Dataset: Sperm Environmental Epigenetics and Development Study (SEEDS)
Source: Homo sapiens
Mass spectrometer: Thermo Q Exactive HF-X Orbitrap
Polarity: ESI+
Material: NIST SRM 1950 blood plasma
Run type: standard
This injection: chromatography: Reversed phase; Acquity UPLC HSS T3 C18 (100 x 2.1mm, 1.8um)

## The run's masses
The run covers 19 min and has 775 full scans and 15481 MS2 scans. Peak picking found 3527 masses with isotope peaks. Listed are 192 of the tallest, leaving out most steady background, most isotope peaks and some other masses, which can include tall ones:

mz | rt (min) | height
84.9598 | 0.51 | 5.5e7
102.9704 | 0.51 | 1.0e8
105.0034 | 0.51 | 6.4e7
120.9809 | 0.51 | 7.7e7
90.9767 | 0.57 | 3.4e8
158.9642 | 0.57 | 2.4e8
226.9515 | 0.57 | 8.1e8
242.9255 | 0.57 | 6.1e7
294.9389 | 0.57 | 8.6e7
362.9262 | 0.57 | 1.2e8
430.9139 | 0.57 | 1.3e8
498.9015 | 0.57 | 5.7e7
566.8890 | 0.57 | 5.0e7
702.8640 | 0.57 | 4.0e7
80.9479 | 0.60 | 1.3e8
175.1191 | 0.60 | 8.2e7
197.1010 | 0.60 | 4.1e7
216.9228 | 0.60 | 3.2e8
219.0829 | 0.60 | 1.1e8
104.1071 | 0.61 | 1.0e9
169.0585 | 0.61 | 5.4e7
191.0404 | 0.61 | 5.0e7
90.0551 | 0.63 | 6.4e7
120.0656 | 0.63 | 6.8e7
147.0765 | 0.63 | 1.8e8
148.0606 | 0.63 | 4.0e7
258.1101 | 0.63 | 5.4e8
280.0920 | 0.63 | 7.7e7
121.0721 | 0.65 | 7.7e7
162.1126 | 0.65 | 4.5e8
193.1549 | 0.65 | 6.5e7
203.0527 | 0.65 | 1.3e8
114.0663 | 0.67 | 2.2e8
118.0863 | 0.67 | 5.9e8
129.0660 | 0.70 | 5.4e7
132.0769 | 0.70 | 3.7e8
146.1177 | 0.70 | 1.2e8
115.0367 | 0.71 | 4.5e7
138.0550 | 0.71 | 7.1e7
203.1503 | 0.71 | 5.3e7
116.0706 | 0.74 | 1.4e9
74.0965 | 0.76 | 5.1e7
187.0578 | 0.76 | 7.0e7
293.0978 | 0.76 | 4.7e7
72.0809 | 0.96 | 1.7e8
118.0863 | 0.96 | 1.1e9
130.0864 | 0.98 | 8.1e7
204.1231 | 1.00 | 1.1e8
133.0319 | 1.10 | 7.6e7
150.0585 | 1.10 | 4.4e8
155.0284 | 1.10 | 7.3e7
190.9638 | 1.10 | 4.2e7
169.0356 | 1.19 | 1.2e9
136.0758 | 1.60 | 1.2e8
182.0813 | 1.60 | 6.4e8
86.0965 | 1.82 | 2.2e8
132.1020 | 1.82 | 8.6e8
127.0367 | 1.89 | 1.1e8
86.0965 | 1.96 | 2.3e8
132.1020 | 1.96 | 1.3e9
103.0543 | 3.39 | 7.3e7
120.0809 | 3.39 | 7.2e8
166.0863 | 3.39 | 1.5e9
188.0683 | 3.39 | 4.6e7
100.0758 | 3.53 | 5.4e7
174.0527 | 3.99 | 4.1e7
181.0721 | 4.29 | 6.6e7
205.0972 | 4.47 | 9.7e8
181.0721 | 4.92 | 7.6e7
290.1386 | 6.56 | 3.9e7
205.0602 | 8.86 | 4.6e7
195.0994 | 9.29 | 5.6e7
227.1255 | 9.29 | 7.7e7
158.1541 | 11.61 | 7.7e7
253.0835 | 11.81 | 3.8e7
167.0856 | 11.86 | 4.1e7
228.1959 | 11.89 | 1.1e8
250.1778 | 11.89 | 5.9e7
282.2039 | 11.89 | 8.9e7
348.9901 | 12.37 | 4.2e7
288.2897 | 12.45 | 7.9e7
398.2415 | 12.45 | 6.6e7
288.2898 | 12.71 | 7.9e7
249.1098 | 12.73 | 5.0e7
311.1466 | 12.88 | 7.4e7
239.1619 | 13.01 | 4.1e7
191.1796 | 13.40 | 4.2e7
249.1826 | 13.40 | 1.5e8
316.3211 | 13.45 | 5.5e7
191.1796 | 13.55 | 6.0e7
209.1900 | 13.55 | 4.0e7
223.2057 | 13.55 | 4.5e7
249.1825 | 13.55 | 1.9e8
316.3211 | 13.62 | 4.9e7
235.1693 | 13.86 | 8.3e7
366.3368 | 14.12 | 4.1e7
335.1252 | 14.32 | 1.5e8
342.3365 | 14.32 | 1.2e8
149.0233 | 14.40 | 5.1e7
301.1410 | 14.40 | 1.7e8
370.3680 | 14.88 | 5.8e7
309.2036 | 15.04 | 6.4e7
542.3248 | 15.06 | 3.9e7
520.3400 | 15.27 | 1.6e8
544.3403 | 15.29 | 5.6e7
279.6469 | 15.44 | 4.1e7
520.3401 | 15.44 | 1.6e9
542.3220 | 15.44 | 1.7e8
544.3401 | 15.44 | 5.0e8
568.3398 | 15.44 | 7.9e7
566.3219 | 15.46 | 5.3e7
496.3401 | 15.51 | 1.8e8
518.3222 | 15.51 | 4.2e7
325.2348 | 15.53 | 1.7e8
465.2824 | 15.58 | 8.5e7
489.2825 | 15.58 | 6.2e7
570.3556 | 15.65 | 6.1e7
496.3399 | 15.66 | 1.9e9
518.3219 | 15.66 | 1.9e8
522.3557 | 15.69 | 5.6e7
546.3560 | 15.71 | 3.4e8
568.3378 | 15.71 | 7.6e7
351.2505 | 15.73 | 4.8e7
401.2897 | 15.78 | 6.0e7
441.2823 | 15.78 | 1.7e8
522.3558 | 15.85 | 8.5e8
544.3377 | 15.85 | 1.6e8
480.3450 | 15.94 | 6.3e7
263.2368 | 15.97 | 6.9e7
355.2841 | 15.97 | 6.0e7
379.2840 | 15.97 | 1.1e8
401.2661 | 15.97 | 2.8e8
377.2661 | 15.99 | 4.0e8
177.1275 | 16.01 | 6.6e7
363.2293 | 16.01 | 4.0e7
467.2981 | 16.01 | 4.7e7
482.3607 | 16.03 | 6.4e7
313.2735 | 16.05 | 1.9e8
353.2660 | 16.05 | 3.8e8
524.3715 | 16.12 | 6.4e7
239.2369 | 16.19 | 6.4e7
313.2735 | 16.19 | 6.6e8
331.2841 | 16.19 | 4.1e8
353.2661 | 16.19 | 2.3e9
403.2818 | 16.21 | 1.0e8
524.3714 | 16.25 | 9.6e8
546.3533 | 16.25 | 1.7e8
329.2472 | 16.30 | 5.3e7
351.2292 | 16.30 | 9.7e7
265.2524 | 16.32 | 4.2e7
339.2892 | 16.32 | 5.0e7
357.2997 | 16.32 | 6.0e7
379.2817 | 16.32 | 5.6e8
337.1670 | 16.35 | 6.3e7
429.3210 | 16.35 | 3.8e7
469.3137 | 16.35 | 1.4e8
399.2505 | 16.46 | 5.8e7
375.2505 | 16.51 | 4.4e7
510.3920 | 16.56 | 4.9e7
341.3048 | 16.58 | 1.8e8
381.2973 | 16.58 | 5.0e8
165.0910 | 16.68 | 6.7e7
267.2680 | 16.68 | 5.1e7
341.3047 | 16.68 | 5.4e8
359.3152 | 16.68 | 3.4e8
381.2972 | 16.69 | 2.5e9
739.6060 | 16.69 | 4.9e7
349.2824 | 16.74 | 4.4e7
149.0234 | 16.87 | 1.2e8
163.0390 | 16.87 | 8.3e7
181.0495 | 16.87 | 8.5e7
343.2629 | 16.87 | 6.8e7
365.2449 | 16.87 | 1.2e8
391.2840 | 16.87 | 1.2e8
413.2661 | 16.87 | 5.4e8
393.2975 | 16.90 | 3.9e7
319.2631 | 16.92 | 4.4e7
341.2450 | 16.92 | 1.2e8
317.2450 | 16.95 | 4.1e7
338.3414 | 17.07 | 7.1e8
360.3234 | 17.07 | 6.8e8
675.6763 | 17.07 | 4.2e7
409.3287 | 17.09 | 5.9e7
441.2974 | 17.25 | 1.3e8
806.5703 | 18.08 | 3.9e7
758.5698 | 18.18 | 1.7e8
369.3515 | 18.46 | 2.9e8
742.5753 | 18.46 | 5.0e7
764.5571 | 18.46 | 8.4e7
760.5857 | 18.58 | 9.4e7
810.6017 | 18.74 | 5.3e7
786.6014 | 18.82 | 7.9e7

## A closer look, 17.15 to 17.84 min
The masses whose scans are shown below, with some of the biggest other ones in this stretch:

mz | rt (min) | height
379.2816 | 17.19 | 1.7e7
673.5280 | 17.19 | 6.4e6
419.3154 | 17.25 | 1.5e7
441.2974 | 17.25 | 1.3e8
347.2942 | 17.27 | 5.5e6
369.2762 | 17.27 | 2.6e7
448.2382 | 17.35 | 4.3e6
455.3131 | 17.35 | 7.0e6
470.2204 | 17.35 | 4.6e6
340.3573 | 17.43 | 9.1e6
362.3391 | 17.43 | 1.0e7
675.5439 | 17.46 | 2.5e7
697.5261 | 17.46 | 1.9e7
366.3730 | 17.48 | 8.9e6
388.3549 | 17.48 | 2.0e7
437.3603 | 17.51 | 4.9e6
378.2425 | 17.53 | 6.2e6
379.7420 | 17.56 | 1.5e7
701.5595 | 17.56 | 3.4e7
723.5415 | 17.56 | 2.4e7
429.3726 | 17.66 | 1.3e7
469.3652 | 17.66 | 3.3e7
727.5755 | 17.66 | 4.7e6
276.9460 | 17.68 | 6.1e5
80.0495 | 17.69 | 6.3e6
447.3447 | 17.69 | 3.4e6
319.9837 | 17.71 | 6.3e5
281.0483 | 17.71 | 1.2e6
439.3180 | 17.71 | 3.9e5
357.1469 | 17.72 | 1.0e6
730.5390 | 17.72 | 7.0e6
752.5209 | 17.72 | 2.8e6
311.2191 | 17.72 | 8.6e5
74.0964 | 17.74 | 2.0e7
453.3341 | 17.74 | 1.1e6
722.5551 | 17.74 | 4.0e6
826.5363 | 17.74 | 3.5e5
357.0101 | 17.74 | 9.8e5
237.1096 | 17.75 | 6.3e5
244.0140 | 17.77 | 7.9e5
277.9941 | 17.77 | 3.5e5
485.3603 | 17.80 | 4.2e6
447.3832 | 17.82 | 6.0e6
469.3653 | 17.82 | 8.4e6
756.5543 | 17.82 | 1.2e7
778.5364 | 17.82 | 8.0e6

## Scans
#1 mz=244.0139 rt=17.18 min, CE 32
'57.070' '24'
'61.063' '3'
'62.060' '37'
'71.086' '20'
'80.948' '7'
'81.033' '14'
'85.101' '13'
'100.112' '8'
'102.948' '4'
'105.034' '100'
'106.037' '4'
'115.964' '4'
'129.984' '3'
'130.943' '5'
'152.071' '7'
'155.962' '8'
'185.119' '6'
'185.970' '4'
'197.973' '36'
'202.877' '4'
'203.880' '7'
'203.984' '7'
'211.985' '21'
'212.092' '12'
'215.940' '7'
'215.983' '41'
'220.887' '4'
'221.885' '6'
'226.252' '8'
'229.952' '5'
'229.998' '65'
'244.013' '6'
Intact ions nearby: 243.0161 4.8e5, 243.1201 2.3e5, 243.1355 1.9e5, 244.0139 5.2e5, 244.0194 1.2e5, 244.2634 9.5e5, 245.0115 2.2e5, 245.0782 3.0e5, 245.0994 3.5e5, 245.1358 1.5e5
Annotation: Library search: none. Tentative formulas, best first: C5H12NO6P2+ 0.09. Precursor loses C2H4 to 215.983, C2H6O to 197.973. Fragments with one fitting formula: 62.060 C2H8NO+. The spectrum may be mixed.

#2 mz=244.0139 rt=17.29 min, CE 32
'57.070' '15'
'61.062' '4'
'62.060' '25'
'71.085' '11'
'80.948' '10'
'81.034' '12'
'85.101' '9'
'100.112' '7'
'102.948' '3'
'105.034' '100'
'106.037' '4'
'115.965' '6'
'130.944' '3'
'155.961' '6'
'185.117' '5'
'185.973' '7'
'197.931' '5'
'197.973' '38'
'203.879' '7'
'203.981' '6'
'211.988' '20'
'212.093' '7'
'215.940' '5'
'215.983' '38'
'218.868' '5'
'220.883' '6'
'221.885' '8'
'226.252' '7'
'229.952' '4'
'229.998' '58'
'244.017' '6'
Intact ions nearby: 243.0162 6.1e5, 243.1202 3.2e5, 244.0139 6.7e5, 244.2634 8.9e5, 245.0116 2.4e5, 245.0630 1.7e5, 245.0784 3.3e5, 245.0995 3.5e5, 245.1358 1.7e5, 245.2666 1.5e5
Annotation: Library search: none. Tentative formulas, best first: C5H12NO6P2+ 0.09. Precursor loses C2H4 to 215.983, C2H6O to 197.973. Fragments with one fitting formula: 81.034 C5H5O+, 62.060 C2H8NO+. The spectrum may be mixed.

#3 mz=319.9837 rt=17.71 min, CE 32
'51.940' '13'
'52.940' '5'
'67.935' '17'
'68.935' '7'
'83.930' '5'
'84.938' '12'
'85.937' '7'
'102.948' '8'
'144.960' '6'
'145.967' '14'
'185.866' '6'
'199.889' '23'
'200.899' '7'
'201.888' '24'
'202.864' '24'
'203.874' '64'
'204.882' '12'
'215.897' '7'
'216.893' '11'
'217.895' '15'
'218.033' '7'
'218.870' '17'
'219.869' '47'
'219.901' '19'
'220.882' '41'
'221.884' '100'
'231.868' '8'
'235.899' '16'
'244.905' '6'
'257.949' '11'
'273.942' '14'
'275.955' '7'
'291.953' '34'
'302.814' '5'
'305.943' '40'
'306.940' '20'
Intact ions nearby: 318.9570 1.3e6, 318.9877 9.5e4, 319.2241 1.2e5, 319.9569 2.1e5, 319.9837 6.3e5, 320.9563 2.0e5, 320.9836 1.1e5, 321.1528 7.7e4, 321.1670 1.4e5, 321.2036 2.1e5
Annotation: Reads as inorganic or metal-containing ion. Estimated probability 0.80.

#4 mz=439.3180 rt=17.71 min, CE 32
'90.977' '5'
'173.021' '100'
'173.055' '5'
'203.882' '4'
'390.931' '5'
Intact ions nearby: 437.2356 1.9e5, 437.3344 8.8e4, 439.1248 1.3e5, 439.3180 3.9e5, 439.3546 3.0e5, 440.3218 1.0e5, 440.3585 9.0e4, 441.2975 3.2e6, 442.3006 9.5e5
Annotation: Best ion formula, uncertain: C27H44NaO3+. Estimated probability 0.52. The spectrum may be mixed.
Candidates for C27H44O3 [M+Na]+, with the chance of each:
Calcitriol, C=C1C(=CC=C2CCCC3(C)C2CCC3C(C)CCCC(C)(C)O)CC(O)CC1O, p=0.10
something else, p=0.90
Peaks:
173.021 C8H6NaO3+

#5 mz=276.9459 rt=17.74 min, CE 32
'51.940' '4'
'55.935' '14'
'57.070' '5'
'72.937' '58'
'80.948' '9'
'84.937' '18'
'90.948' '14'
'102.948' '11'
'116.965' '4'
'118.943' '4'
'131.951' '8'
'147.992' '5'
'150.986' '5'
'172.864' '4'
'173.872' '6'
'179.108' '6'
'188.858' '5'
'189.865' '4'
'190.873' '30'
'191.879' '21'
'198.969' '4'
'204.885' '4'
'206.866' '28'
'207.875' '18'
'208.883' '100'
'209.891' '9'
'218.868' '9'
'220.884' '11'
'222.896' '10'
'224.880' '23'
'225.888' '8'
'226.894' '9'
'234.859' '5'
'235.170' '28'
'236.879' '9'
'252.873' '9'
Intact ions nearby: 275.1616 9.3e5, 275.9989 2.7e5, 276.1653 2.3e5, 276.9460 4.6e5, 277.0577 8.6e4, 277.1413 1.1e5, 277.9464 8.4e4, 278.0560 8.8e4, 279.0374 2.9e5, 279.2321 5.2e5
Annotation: Reads as inorganic or metal-containing ion. Estimated probability 0.80.

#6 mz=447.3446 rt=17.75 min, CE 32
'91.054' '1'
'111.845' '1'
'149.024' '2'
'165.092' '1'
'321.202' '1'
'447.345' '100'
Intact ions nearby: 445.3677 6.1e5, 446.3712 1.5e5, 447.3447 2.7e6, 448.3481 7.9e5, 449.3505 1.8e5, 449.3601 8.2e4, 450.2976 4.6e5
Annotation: Best ion formula, uncertain: C26H48NaO4+.

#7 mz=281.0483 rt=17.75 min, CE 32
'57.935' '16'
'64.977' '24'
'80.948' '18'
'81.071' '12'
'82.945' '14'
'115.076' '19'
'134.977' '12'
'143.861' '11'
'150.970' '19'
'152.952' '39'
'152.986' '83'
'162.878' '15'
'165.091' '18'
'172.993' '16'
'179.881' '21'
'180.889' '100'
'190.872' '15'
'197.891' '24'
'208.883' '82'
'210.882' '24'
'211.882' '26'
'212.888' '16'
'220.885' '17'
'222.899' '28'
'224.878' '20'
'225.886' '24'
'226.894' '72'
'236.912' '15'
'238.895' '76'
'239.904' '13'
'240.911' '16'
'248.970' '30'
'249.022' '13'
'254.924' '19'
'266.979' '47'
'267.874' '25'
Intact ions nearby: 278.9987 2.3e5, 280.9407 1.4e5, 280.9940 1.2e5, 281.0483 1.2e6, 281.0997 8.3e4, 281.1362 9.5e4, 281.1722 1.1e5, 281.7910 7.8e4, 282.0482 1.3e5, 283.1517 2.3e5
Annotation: Reads as inorganic or metal-containing ion. Estimated probability 0.80.

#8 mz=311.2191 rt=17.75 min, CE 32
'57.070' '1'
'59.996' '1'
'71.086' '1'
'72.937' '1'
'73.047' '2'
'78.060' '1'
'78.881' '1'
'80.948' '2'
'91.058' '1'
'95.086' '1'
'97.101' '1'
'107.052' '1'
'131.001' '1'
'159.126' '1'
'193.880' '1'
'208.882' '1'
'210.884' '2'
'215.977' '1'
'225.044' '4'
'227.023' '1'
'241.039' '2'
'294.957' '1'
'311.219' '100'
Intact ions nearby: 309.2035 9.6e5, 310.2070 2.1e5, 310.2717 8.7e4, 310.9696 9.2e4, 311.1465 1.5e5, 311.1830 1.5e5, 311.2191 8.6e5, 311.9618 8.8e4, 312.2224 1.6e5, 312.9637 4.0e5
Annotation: Reads as magnesium adduct ion (MgC18H32ONa+). Estimated probability 0.97.

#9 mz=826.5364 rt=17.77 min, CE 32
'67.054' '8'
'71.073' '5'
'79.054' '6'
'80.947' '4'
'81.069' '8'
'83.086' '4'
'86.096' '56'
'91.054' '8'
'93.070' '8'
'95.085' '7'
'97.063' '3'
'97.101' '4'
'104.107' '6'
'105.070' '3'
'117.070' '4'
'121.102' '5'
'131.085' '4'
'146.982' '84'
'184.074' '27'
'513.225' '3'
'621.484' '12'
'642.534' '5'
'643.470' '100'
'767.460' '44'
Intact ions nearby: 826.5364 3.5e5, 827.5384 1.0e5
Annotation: Likely formula C46H78NO8P ([M+Na]+, ion C46H78NNaO8P+). Estimated probability 0.81. Class: Glycerophospholipids.
Peaks:
67.054 C5H7+
79.054 C6H7+
81.069 C6H9+
86.096 C5H12N+
91.054 C7H7+
93.070 C7H9+
95.085 C7H11+
97.101 C7H13+
104.107 C5H14NO+
121.102 C9H13+
131.085 C10H11+
146.982 C2H5NaO4P+

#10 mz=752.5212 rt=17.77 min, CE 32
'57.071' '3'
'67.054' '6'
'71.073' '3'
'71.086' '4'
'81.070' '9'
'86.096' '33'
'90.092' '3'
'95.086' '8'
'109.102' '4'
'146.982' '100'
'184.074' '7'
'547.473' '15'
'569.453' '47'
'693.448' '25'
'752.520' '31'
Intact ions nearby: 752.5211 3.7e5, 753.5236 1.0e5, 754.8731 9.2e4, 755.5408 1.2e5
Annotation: Likely formula C40H76NO8P ([M+Na]+, ion C40H76NNaO8P+). Estimated probability 0.87. Class: Glycerophospholipids.
Peaks:
67.054 C5H7+
81.070 C6H9+
86.096 C5H12N+
95.086 C7H11+
109.102 C8H13+
146.982 C2H5NaO4P+
547.473 C35H63O4+
693.448 C37H67NaO8P+ (loss of C3H9N)
752.520 precursor

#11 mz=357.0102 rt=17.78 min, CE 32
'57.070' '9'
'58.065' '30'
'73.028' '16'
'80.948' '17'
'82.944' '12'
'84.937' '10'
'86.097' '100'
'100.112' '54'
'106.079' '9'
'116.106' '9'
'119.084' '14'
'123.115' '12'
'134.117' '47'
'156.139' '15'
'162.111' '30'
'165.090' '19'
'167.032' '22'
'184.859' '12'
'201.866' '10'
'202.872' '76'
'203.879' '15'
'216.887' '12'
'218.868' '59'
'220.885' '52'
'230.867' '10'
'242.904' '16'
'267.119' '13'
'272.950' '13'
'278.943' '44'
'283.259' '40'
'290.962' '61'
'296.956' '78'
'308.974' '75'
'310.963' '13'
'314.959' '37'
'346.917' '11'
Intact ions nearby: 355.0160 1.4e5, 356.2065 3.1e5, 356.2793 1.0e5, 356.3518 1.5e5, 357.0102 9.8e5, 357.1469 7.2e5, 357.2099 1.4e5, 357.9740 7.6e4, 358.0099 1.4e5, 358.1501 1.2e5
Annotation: Reads as inorganic or metal-containing ion. Estimated probability 0.80. The spectrum may be mixed.

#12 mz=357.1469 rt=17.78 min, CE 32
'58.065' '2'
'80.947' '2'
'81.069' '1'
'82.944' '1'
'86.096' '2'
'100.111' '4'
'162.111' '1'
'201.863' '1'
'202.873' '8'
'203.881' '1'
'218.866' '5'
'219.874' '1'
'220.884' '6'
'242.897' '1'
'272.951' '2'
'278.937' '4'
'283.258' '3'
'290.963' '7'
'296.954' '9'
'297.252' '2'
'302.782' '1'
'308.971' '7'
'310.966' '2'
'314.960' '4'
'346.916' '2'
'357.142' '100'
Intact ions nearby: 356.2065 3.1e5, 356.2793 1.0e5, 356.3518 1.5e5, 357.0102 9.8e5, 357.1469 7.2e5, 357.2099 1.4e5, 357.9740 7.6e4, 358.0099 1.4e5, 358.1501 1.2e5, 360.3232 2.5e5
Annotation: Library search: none. Formula: undetermined. Fragments with one fitting formula: 86.096 C5H12N+, 58.065 C3H8N+. The spectrum may be mixed.

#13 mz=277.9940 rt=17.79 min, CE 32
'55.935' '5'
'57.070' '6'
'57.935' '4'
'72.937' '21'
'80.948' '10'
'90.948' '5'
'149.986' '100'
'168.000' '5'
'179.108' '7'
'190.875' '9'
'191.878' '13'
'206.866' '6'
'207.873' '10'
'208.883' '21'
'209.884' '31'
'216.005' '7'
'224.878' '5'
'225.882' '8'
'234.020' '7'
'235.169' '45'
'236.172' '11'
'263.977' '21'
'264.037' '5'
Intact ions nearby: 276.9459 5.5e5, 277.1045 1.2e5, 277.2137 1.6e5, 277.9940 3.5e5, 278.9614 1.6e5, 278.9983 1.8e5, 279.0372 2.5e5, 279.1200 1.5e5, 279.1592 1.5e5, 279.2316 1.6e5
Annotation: Reads as inorganic or metal-containing ion. Estimated probability 0.80.

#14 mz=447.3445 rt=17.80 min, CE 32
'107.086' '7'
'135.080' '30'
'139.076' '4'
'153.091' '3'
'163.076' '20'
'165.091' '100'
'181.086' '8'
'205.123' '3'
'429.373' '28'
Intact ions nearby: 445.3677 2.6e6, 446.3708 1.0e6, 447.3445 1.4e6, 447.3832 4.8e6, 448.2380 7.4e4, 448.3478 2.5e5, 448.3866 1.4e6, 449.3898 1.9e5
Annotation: Tentatively DINCH, CC(C)CCCCCCOC(=O)C1CCCCC1C(=O)OCCCCCCC(C)C (C26H48O4, [M+Na]+). This scan alone may not settle the call. Estimated probability 0.52. The spectrum may be mixed.
Candidates for C26H48O4 [M+Na]+, with the chance of each:
DINCH, CC(C)CCCCCCOC(=O)C1CCCCC1C(=O)OCCCCCCC(C)C, p=0.52
bis(3,5,5-trimethylhexyl) cyclohexane-1,2-dicarboxylate, CC(CCOC(=O)C1CCCCC1C(=O)OCCC(C)CC(C)(C)C)CC(C)(C)C, p=0.08
dinonyl cyclohexane-1,2-dicarboxylate, CCCCCCCCCOC(=O)C1CCCCC1C(=O)OCCCCCCCCC, p=0.05
bis(7-methyloctyl) cyclohexane-1,3-dicarboxylate, CC(C)CCCCCCOC(=O)C1CCCC(C(=O)OCCCCCCC(C)C)C1, p=0.04
bis(3,5,5-trimethylhexyl) cyclohexane-1,4-dicarboxylate, CC(CCOC(=O)C1CCC(C(=O)OCCC(C)CC(C)(C)C)CC1)CC(C)(C)C, p=0.03
something else, p=0.28
Peaks:
107.086 C8H11+
135.080 C9H11O+
163.076 C10H11O2+
165.091 C10H13O2+
181.086 C10H13O3+

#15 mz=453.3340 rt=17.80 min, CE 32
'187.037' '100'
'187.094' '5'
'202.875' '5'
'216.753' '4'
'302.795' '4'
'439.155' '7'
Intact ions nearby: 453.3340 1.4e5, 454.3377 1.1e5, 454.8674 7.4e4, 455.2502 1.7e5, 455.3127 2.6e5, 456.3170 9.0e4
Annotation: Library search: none. Formula: undetermined.

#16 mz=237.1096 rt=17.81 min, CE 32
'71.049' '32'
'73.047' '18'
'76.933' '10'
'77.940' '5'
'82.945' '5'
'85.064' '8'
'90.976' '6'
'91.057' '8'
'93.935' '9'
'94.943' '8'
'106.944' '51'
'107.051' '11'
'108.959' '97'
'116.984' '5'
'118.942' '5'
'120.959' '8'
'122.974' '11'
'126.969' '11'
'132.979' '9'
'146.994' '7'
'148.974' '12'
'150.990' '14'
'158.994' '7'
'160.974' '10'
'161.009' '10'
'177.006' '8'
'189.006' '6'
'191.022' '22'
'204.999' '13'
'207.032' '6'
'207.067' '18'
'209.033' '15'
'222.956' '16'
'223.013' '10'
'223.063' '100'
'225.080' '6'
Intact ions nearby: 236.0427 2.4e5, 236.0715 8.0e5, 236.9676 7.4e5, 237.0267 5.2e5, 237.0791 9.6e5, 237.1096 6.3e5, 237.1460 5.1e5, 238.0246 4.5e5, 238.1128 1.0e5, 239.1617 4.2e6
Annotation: Reads as siloxane background ion. This scan alone may not settle the call. Estimated probability 0.93. The spectrum may be mixed.

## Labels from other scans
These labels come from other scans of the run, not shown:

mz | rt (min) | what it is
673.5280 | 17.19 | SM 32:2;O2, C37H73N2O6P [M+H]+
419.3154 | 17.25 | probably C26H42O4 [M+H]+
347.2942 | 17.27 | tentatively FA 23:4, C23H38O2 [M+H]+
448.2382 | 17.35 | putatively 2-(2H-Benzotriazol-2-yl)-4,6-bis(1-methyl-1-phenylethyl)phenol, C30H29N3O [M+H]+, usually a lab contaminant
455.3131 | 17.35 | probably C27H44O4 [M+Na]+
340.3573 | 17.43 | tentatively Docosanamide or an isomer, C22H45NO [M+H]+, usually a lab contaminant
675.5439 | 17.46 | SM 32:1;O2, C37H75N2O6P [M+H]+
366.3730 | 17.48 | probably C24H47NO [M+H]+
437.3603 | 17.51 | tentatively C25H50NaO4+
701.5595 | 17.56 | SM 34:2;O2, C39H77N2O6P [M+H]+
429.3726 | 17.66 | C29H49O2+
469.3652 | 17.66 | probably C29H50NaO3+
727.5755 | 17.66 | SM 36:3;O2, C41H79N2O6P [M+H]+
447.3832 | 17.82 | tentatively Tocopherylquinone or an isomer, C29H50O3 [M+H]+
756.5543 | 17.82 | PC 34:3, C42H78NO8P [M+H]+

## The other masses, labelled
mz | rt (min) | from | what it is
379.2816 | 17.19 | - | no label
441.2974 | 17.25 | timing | probably [M+Na]+ of the molecule that gives 419.3154 (C26H42O4)
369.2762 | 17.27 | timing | probably [M+Na]+ of the molecule that gives 347.2942 (tentatively FA 23:4)
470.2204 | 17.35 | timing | probably [M+Na]+ of the molecule that gives 448.2382 (C30H29N3O), usually a lab contaminant
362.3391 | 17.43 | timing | probably [M+Na]+ of the molecule that gives 340.3573 (tentatively Docosanamide or an isomer), usually a lab contaminant
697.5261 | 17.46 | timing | probably [M+Na]+ of the molecule that gives 675.5439 (SM 32:1;O2)
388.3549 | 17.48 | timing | probably [M+Na]+ of the molecule that gives 366.3730 (C24H47NO)
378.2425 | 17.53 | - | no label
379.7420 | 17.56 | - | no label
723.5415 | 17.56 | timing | probably [M+Na]+ of the molecule that gives 701.5595 (SM 34:2;O2)
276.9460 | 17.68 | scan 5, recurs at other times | probably an inorganic or metal-containing ion (perhaps background, or a peak's tail)
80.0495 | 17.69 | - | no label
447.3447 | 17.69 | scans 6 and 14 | tentatively DINCH, C26H48O4 [M+Na]+ (the spectrum may be mixed), usually a lab contaminant
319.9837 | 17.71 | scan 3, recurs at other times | probably an inorganic or metal-containing ion (perhaps background, or a peak's tail)
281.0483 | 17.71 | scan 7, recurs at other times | probably an inorganic or metal-containing ion (perhaps background, or a peak's tail)
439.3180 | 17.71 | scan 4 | tentatively C27H44NaO3+ (the spectrum may be mixed)
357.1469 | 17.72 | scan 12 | no label
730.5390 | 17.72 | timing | probably [M+H]+ of the molecule that gives 752.5209 (C40H76NO8P)
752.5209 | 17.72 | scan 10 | probably C40H76NO8P [M+Na]+
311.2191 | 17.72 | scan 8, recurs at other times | probably a magnesium adduct ion (perhaps background, or a peak's tail)
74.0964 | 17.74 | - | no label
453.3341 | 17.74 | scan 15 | no label
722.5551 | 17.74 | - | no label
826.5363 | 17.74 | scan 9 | probably C46H78NO8P [M+Na]+
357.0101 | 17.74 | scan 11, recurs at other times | probably an inorganic or metal-containing ion (perhaps background, or a peak's tail)
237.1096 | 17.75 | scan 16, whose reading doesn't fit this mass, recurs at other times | no label (perhaps background, or a peak's tail)
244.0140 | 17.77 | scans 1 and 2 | no label
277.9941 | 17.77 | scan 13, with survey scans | probably an isotope peak of 275.9987
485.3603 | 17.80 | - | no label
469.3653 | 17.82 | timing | probably [M+Na]+ of the molecule that gives 447.3832 (tentatively Tocopherylquinone or an isomer)
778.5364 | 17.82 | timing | probably [M+Na]+ of the molecule that gives 756.5543 (PC 34:3)

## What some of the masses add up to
- At 17.25 min, 2 masses probably come from one molecule, C26H42O4: 419.3154 [M+H]+ and 441.2974 [M+Na]+.
- At 17.27 min, 2 masses probably come from one molecule, tentatively FA 23:4 (C23H38O2): 347.2942 [M+H]+ and 369.2762 [M+Na]+.
- At 17.35 min, 2 masses probably come from one molecule, putatively 2-(2H-Benzotriazol-2-yl)-4,6-bis(1-methyl-1-phenylethyl)phenol (C30H29N3O), usually a lab contaminant: 448.2382 [M+H]+ and 470.2204 [M+Na]+.
- At 17.43 min, 2 masses probably come from one molecule, tentatively Docosanamide or an isomer (C22H45NO), usually a lab contaminant: 340.3573 [M+H]+ and 362.3391 [M+Na]+.
- At 17.46 min, 2 masses probably come from one molecule, SM 32:1;O2 (C37H75N2O6P): 675.5439 [M+H]+ and 697.5261 [M+Na]+.
- At 17.48 min, 2 masses probably come from one molecule, C24H47NO: 366.3730 [M+H]+ and 388.3549 [M+Na]+.
- At 17.56 min, 2 masses probably come from one molecule, SM 34:2;O2 (C39H77N2O6P): 701.5595 [M+H]+ and 723.5415 [M+Na]+.
- At 17.72 min, 2 masses probably come from one molecule, C40H76NO8P: 752.5209 [M+Na]+ and 730.5390 [M+H]+.
- At 17.82 min, 2 masses probably come from one molecule, PC 34:3 (C42H78NO8P): 756.5543 [M+H]+ and 778.5364 [M+Na]+.
- At 17.82 min, 2 masses probably come from one molecule, tentatively Tocopherylquinone or an isomer (C29H50O3): 447.3832 [M+H]+ and 469.3653 [M+Na]+.